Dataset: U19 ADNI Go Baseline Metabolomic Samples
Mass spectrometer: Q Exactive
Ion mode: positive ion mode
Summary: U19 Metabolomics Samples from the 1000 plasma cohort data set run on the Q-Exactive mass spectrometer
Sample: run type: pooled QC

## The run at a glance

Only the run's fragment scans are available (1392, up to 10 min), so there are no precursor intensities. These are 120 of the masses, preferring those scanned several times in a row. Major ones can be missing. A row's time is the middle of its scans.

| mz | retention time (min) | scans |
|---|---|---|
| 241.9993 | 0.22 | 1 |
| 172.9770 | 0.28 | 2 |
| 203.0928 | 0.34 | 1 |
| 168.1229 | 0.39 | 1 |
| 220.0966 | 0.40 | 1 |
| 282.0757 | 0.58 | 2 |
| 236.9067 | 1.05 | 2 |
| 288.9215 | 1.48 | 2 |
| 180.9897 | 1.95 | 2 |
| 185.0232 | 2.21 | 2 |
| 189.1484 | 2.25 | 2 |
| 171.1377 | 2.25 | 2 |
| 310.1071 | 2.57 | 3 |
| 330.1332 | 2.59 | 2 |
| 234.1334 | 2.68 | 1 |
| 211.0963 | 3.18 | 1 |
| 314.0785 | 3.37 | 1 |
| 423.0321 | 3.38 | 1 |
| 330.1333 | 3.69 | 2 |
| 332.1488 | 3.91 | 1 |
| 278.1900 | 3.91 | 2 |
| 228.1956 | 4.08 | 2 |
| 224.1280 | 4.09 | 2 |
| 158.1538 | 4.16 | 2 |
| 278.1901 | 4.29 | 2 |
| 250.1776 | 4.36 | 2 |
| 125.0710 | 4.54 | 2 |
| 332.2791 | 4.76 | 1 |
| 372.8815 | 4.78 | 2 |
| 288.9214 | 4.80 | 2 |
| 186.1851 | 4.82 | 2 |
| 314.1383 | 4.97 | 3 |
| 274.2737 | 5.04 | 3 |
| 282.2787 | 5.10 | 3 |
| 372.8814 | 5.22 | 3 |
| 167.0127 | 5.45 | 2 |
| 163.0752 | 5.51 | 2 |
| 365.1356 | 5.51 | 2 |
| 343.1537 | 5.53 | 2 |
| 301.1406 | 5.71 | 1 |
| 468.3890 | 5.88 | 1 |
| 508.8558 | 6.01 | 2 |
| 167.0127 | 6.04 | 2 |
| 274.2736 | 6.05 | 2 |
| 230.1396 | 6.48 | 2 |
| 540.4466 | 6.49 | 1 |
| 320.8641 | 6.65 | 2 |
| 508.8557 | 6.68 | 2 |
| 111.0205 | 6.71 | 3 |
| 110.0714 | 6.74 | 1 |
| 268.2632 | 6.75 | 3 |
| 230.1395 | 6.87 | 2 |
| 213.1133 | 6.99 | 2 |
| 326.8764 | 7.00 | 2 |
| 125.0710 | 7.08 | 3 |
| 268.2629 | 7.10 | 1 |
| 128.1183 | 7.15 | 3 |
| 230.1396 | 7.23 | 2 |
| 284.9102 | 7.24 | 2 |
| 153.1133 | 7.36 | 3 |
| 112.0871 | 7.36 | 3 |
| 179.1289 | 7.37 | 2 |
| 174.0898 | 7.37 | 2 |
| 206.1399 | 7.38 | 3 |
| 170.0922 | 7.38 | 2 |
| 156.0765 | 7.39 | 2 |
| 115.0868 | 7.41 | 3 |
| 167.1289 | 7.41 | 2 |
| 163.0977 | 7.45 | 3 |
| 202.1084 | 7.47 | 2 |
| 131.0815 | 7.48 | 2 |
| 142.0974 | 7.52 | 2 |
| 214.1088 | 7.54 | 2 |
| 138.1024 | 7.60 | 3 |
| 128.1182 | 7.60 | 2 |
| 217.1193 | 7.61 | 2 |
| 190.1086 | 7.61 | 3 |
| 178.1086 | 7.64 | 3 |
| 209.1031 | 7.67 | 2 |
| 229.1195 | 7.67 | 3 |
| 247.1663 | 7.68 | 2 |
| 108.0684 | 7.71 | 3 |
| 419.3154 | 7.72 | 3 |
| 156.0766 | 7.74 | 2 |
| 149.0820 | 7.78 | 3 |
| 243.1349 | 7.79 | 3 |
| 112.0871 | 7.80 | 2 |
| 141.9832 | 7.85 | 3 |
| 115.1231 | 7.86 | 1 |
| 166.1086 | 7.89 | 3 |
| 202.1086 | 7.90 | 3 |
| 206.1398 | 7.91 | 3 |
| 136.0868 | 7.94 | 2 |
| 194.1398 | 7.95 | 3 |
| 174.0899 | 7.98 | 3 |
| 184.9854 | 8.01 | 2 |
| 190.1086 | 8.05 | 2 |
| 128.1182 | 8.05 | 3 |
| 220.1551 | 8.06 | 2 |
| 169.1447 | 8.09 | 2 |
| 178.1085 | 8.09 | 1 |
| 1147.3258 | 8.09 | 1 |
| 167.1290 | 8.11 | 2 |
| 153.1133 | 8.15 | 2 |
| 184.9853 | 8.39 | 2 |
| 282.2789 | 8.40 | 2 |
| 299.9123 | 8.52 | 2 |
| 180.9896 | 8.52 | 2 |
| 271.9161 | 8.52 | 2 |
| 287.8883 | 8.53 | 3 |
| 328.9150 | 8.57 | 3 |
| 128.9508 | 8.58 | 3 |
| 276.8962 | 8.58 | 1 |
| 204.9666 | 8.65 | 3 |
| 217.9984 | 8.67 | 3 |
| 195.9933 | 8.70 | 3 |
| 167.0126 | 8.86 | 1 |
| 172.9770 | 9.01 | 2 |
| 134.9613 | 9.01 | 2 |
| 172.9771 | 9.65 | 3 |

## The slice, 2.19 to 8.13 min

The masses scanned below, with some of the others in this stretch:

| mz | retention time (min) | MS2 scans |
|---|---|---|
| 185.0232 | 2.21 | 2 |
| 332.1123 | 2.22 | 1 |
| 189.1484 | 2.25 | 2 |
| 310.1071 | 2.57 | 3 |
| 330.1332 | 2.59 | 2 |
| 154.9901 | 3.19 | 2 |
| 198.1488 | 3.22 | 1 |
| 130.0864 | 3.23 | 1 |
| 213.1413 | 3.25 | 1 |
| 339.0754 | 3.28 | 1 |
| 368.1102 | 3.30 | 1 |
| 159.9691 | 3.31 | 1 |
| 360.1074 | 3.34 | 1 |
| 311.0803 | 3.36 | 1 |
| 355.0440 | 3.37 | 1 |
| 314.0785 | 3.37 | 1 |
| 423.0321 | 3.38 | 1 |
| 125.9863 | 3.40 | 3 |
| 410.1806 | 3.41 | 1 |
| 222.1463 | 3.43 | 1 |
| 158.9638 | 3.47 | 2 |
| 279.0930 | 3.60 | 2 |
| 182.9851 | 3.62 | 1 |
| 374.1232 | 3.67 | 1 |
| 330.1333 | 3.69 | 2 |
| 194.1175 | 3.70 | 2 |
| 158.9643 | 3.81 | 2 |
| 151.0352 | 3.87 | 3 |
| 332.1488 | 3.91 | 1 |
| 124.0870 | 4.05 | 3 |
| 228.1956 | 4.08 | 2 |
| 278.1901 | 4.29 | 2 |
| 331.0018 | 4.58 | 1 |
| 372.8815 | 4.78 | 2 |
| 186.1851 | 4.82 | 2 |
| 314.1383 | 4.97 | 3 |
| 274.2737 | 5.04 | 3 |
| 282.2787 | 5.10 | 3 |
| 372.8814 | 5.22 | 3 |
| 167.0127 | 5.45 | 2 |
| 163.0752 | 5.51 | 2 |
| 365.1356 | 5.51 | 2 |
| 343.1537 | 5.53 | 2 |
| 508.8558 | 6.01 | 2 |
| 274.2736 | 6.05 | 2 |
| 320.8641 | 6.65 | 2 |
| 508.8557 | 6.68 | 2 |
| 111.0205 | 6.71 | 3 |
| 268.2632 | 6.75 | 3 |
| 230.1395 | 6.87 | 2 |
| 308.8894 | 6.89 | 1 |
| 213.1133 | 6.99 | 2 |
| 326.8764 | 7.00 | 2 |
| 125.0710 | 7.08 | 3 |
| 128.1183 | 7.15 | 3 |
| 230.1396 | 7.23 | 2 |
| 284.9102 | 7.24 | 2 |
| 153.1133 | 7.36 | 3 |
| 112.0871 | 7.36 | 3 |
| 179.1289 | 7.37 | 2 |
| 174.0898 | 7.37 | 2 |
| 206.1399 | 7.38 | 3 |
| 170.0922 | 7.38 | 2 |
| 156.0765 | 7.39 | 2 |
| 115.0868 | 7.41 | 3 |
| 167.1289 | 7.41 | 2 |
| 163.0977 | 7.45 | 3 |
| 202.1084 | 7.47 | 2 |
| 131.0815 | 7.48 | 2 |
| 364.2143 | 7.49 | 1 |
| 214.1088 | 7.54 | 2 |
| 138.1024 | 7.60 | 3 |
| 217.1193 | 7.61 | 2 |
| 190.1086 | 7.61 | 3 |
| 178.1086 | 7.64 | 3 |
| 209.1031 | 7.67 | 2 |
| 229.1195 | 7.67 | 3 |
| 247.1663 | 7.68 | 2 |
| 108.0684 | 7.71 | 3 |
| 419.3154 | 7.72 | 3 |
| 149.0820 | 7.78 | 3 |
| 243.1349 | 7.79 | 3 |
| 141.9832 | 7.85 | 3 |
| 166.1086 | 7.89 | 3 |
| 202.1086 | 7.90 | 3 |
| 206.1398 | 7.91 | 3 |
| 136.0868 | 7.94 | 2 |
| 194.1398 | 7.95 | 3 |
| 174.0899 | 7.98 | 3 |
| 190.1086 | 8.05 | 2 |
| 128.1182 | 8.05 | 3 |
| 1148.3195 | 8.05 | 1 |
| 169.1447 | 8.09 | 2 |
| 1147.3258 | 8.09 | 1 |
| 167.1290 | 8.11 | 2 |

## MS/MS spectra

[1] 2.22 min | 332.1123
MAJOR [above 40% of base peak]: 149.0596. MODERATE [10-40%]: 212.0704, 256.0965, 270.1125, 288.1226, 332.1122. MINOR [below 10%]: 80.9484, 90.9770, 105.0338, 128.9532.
Ion formula probably C17H18NO6+.
Peaks: m/z 332.1122 C17H18NO6+ (precursor); m/z 288.1226 C16H18NO4+ loss of CO2; m/z 270.1125 C16H16NO3+ loss of CH2O3; m/z 256.0965 C15H14NO3+ loss of C2H4O3; m/z 212.0704 C13H10NO2+; m/z 149.0596 C9H9O2+; m/z 105.0338 C7H5O+

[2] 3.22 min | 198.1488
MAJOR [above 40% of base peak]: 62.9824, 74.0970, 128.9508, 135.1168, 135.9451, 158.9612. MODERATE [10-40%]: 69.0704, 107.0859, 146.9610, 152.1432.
Ion formula probably C11H20NO2+. This scan alone may not settle the call.
Peaks: m/z 152.1432 C10H18N+ loss of CH2O2; m/z 135.1168 C10H15+ loss of CH5NO2; m/z 107.0859 C8H11+ loss of C3H9NO2; m/z 74.0970 C4H12N+; m/z 69.0704 C5H9+

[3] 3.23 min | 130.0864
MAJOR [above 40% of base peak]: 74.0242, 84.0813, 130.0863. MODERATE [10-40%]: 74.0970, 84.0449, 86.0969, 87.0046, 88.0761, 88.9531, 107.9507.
Ion C6H12NO2+, likely [M+H]+ of C6H11NO2; structure open.
Peaks: m/z 130.0863 C6H12NO2+ (precursor); m/z 88.0761 C4H10NO+ loss of C2H2O; m/z 86.0969 C5H12N+ loss of CO2; m/z 84.0813 C5H10N+ loss of CH2O2; m/z 84.0449 C4H6NO+ loss of C2H6O; m/z 74.0970 C4H12N+ loss of C2O2; m/z 74.0242 C2H4NO2+ loss of C4H8

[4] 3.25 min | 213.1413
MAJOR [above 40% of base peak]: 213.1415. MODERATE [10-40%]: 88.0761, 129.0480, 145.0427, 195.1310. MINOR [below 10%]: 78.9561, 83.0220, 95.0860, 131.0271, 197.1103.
Mass differences fit H2O to 195.1310. By mass alone: 95.0860 C7H11+.

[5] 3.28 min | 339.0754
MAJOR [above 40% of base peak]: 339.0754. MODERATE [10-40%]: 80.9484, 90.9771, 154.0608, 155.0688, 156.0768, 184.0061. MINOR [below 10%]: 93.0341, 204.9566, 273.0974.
Ion C13H15N4O5S+, likely [M+H]+ of C13H14N4O5S; structure open. Likely class: Benzene and substituted derivatives.
Possible structures for C13H14N4O5S [M+H]+ (probability): COc1cc(NS(=O)(=O)c2ccc(NC=O)cc2)nc(OC)n1 0.48; COc1cc(OC)nc(NS(=O)(=O)c2ccc(NC=O)cc2)n1 (in silico) 0.07; other 0.45
Peaks: m/z 339.0754 C13H15N4O5S+ (precursor); m/z 184.0061 C7H6NO3S+; m/z 156.0768 C6H10N3O2+; m/z 155.0688 C6H9N3O2+•; m/z 154.0608 C6H8N3O2+; m/z 93.0341 C6H5O+

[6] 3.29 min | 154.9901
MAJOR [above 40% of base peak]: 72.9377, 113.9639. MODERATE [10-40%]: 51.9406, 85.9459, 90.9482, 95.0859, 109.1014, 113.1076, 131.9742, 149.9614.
Reads as inorganic or metal-containing ion.

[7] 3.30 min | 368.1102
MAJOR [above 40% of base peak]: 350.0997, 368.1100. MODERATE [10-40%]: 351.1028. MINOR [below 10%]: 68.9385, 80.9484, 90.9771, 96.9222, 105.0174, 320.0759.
Ion C18H19NNaO6+, likely [M+Na]+ of C18H19NO6; structure open.
Peaks: m/z 368.1100 C18H19NNaO6+ (precursor); m/z 350.0997 C18H17NNaO5+ loss of H2O

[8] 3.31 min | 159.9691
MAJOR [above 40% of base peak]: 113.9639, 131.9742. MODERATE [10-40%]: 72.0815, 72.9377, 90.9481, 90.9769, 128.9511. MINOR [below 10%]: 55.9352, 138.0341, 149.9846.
Reads as inorganic or metal-containing ion.

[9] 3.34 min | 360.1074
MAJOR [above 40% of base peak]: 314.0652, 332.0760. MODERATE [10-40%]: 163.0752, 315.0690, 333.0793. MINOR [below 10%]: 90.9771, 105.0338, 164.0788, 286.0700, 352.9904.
Candidate ion formulas, none certain: C18H18NO7+ 0.79. Under C18H18NO7+: assigned ions: 332.0760 C16H14NO7+, 314.0652 C16H12NO6+, 163.0752 C10H11O2+, 105.0338 C7H5O+. Mass differences fit C2H4 to 332.0760, C2H6O to 314.0652.

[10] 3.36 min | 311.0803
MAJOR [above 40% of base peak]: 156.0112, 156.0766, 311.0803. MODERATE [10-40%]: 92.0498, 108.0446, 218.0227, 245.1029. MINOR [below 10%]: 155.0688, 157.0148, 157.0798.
C12H14N4O4S, seen as [M+H]+. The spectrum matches Sulfadimethoxine, COc1cc(NS(=O)(=O)c2ccc(N)cc2)nc(OC)n1 (MSI level 2). Could also be Sulfadoxine (COc1ncnc(NS(=O)(=O)c2ccc(N)cc2)c1OC). Class: Benzene and substituted derivatives.
Peaks: m/z 311.0803 C12H15N4O4S+ (precursor); m/z 245.1029 C12H13N4O2+ loss of H2O2S; m/z 218.0227 C6H8N3O4S+ loss of C6H7N; m/z 156.0766 C6H10N3O2+; m/z 156.0112 C6H6NO2S+; m/z 108.0446 C6H6NO+; m/z 92.0498 C6H6N+

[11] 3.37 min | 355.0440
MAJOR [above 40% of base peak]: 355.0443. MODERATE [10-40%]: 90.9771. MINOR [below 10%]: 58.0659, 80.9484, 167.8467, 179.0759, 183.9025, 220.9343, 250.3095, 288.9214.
Elutes with scan 10, and together they fit one molecule, C12H14N4O4S, as [M+H]+ there and [M+2Na-H]+ here. Without that clue: Reads as inorganic or metal-containing ion.

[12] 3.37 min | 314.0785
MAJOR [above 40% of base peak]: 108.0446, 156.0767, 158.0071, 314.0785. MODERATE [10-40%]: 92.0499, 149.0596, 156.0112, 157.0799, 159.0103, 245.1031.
By mass alone: 156.0767 C6H10N3O2+, 108.0446 C6H6NO+, 92.0499 C6H6N+.

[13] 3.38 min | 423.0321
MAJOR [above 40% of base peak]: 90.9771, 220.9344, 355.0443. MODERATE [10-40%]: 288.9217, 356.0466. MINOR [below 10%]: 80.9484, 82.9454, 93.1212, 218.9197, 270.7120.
Reads as inorganic or metal-containing ion.

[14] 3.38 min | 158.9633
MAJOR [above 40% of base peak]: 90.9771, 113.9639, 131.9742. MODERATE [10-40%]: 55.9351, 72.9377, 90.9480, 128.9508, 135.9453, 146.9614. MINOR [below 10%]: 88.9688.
Reads as salt cluster ion.

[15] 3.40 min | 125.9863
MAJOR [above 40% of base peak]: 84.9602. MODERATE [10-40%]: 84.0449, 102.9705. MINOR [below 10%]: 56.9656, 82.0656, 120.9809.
Reads as calcium adduct ion (CaC3H4NO2+).

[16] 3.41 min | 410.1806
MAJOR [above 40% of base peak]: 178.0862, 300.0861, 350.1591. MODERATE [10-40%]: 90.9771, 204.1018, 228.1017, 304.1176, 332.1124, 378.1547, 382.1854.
Ion C20H28NO8+, likely [M+H]+ of C20H27NO8; structure open.
Peaks: m/z 382.1854 C19H28NO7+ loss of CO; m/z 378.1547 C19H24NO7+ loss of CH4O; m/z 350.1591 C18H24NO6+ loss of C2H4O2; m/z 332.1124 C17H18NO6+; m/z 304.1176 C16H18NO5+; m/z 228.1017 C14H14NO2+; m/z 204.1018 C12H14NO2+; m/z 178.0862 C10H12NO2+

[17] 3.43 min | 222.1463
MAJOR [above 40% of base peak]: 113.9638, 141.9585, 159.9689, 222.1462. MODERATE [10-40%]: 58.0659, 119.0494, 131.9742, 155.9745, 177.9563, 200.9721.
Composition C11H21NNaO2+; not identified further. This ion alone may not settle the call. Some main peaks are unassigned, so the spectrum may be mixed.

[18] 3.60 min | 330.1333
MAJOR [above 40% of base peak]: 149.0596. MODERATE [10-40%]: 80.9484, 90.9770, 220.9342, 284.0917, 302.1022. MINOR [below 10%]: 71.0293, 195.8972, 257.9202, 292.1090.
Ion formula probably C18H20NO5+.
Peaks: m/z 302.1022 C16H16NO5+ loss of C2H4; m/z 284.0917 C16H14NO4+ loss of C2H6O; m/z 149.0596 C9H9O2+

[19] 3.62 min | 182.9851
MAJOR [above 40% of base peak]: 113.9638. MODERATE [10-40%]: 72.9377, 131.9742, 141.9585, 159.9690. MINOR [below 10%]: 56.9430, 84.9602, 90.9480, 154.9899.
Reads as inorganic or metal-containing ion.

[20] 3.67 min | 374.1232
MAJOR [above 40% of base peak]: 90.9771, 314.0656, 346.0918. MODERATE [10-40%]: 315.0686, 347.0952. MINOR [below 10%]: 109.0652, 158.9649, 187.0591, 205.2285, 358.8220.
Mass differences fit C2H4 to 346.0918. By mass alone: 109.0652 C7H9O+.

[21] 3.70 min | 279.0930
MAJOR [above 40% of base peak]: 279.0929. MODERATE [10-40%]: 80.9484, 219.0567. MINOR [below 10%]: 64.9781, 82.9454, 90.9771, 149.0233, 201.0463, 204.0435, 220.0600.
Composition C18H16OP+; not identified further. This scan alone may not settle the call.

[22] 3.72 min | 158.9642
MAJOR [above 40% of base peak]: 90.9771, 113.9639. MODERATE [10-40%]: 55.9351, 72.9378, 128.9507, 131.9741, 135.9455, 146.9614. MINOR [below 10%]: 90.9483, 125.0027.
Reads as salt cluster ion.

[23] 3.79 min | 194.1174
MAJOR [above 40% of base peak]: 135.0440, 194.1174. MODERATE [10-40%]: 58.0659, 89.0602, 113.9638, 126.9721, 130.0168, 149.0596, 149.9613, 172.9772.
Ion formula probably C11H16NO2+.

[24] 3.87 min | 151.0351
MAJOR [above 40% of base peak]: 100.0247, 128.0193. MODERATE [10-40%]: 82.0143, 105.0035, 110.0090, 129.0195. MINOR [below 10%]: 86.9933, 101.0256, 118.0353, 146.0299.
Reads as magnesium adduct ion (MgC5H7N2O2+).

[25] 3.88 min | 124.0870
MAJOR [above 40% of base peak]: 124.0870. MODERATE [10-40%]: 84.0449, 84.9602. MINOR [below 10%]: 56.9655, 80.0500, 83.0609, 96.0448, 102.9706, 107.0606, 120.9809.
Ion formula probably C6H10N3+. Possibly formed in the source.

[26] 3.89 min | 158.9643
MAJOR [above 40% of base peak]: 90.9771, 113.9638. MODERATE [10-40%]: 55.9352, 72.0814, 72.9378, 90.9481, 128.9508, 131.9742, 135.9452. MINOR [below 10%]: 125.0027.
Reads as salt cluster ion.

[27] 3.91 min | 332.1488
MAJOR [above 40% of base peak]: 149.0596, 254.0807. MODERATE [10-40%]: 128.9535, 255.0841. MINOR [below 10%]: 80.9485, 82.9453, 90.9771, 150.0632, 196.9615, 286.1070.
Ion formula probably C18H22NO5+.
Peaks: m/z 286.1070 C16H16NO4+ loss of C2H6O; m/z 254.0807 C15H12NO3+; m/z 149.0596 C9H9O2+

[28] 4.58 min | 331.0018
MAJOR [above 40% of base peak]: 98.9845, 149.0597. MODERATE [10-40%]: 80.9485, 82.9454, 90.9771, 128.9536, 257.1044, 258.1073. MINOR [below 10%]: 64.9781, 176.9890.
No annotation.

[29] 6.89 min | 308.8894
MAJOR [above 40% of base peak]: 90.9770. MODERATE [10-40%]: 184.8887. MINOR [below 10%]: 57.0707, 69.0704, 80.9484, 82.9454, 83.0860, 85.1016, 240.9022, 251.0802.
Reads as inorganic or metal-containing ion.

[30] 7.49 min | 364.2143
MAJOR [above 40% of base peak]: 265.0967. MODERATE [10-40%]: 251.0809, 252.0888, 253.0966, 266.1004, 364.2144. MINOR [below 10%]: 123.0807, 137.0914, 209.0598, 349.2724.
By mass alone: 123.0807 C8H11O+.

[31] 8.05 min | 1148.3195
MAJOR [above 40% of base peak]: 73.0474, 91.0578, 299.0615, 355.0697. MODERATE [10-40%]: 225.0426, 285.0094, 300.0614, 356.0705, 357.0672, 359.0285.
Reads as siloxane background ion.

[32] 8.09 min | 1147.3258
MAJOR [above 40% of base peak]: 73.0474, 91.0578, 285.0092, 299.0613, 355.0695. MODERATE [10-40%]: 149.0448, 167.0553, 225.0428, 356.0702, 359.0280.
Reads as siloxane background ion.

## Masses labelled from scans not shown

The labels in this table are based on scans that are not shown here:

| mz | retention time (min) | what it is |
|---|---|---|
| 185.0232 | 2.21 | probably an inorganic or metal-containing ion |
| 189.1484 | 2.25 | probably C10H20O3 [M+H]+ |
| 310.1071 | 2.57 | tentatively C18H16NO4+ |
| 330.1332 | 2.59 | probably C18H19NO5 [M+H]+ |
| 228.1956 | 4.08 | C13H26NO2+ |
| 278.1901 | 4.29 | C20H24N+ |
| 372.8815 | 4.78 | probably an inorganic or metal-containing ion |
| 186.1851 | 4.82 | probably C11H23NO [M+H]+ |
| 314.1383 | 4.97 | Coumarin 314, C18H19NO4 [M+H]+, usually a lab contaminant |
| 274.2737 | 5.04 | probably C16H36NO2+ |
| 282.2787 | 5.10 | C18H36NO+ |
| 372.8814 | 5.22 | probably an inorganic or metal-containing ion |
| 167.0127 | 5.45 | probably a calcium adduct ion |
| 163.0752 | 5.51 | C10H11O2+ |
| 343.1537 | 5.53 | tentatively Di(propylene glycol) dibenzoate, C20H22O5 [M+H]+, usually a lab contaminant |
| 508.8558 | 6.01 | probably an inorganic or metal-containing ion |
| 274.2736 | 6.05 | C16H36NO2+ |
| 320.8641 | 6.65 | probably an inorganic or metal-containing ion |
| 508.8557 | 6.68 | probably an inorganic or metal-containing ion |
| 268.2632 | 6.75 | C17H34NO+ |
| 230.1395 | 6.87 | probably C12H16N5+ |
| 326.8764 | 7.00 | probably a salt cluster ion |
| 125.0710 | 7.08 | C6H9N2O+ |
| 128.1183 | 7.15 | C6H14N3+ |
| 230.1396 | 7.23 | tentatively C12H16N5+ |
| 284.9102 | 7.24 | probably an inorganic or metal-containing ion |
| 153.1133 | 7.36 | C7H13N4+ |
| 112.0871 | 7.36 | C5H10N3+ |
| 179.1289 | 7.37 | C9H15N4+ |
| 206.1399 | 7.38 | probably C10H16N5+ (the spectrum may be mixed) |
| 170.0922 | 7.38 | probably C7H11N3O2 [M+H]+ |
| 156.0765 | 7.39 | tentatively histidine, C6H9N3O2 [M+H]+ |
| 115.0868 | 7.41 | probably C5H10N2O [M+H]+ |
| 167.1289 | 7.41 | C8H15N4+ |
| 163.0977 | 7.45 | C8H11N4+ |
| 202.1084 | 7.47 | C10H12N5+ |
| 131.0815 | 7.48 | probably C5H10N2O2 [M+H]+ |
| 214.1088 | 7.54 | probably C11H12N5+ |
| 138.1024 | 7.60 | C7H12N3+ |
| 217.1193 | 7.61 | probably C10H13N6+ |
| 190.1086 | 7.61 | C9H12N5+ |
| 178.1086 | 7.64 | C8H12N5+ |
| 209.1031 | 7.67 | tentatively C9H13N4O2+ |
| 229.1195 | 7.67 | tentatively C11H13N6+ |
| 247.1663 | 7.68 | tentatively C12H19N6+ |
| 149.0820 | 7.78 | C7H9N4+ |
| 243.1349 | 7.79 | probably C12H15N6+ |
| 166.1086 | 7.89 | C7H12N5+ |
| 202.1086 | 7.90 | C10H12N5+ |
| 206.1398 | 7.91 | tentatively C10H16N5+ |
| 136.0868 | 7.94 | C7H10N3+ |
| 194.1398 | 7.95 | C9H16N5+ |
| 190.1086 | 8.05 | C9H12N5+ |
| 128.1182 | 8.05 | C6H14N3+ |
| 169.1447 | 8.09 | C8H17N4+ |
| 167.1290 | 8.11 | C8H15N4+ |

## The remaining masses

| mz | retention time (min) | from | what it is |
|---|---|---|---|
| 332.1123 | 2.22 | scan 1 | tentatively C17H18NO6+ |
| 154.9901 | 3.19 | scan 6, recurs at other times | probably an inorganic or metal-containing ion (perhaps background, or a peak's tail) |
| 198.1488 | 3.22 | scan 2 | tentatively C11H20NO2+ |
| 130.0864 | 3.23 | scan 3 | probably C6H11NO2 [M+H]+ |
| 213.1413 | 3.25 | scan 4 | unlabelled |
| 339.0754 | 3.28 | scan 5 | probably C13H14N4O5S [M+H]+ |
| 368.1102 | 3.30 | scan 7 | probably C18H19NO6 [M+Na]+ |
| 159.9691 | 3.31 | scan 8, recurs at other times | probably an inorganic or metal-containing ion (perhaps background, or a peak's tail) |
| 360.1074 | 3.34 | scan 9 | unlabelled |
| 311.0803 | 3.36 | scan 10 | putatively Sulfadimethoxine or an isomer, C12H14N4O4S [M+H]+, often an added standard |
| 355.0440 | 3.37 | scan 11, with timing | probably [M+2Na-H]+ of the molecule that gives 311.0803 (putatively Sulfadimethoxine or an isomer), often an added standard |
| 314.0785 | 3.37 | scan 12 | unlabelled |
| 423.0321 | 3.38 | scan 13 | probably an inorganic or metal-containing ion |
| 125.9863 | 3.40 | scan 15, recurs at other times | probably a calcium adduct ion (perhaps background, or a peak's tail) |
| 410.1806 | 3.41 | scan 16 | probably C20H27NO8 [M+H]+ |
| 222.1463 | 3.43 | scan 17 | probably C11H21NNaO2+ (the spectrum may be mixed) |
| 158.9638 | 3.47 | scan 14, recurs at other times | probably a salt cluster ion (perhaps background, or a peak's tail) |
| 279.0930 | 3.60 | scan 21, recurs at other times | probably C18H16OP+ (perhaps background, or a peak's tail) |
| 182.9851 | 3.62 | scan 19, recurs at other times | probably an inorganic or metal-containing ion (perhaps background, or a peak's tail) |
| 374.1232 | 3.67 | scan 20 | unlabelled |
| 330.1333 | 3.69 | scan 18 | tentatively C18H20NO5+ |
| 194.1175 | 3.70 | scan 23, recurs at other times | tentatively C11H16NO2+ (perhaps background, or a peak's tail) |
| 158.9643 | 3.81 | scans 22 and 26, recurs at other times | probably a salt cluster ion (perhaps background, or a peak's tail) |
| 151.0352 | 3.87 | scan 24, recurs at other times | probably a magnesium adduct ion (perhaps background, or a peak's tail) |
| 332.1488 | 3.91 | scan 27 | tentatively C18H22NO5+ |
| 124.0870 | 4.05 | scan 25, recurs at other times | tentatively C6H10N3+ (perhaps background, or a peak's tail) |
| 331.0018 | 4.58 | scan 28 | unlabelled |
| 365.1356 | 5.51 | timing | probably [M+Na]+ of the molecule that gives 343.1537 (tentatively Di(propylene glycol) dibenzoate), usually a lab contaminant |
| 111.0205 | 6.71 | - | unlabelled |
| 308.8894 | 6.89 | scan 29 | probably an inorganic or metal-containing ion |
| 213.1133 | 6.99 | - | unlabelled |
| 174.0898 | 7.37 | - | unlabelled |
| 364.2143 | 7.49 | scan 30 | unlabelled |
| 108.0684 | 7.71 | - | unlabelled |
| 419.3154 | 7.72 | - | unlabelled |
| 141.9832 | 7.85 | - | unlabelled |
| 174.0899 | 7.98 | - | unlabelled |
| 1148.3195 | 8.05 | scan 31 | probably a siloxane background ion |
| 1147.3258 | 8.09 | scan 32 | probably a siloxane background ion |

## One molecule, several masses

- At 3.36 min, 2 masses probably come from one molecule, putatively Sulfadimethoxine or an isomer (C12H14N4O4S), often an added standard: 311.0803 [M+H]+ and 355.0440 [M+2Na-H]+.
- At 5.53 min, 2 masses probably come from one molecule, tentatively Di(propylene glycol) dibenzoate (C20H22O5), usually a lab contaminant: 343.1537 [M+H]+ and 365.1356 [M+Na]+.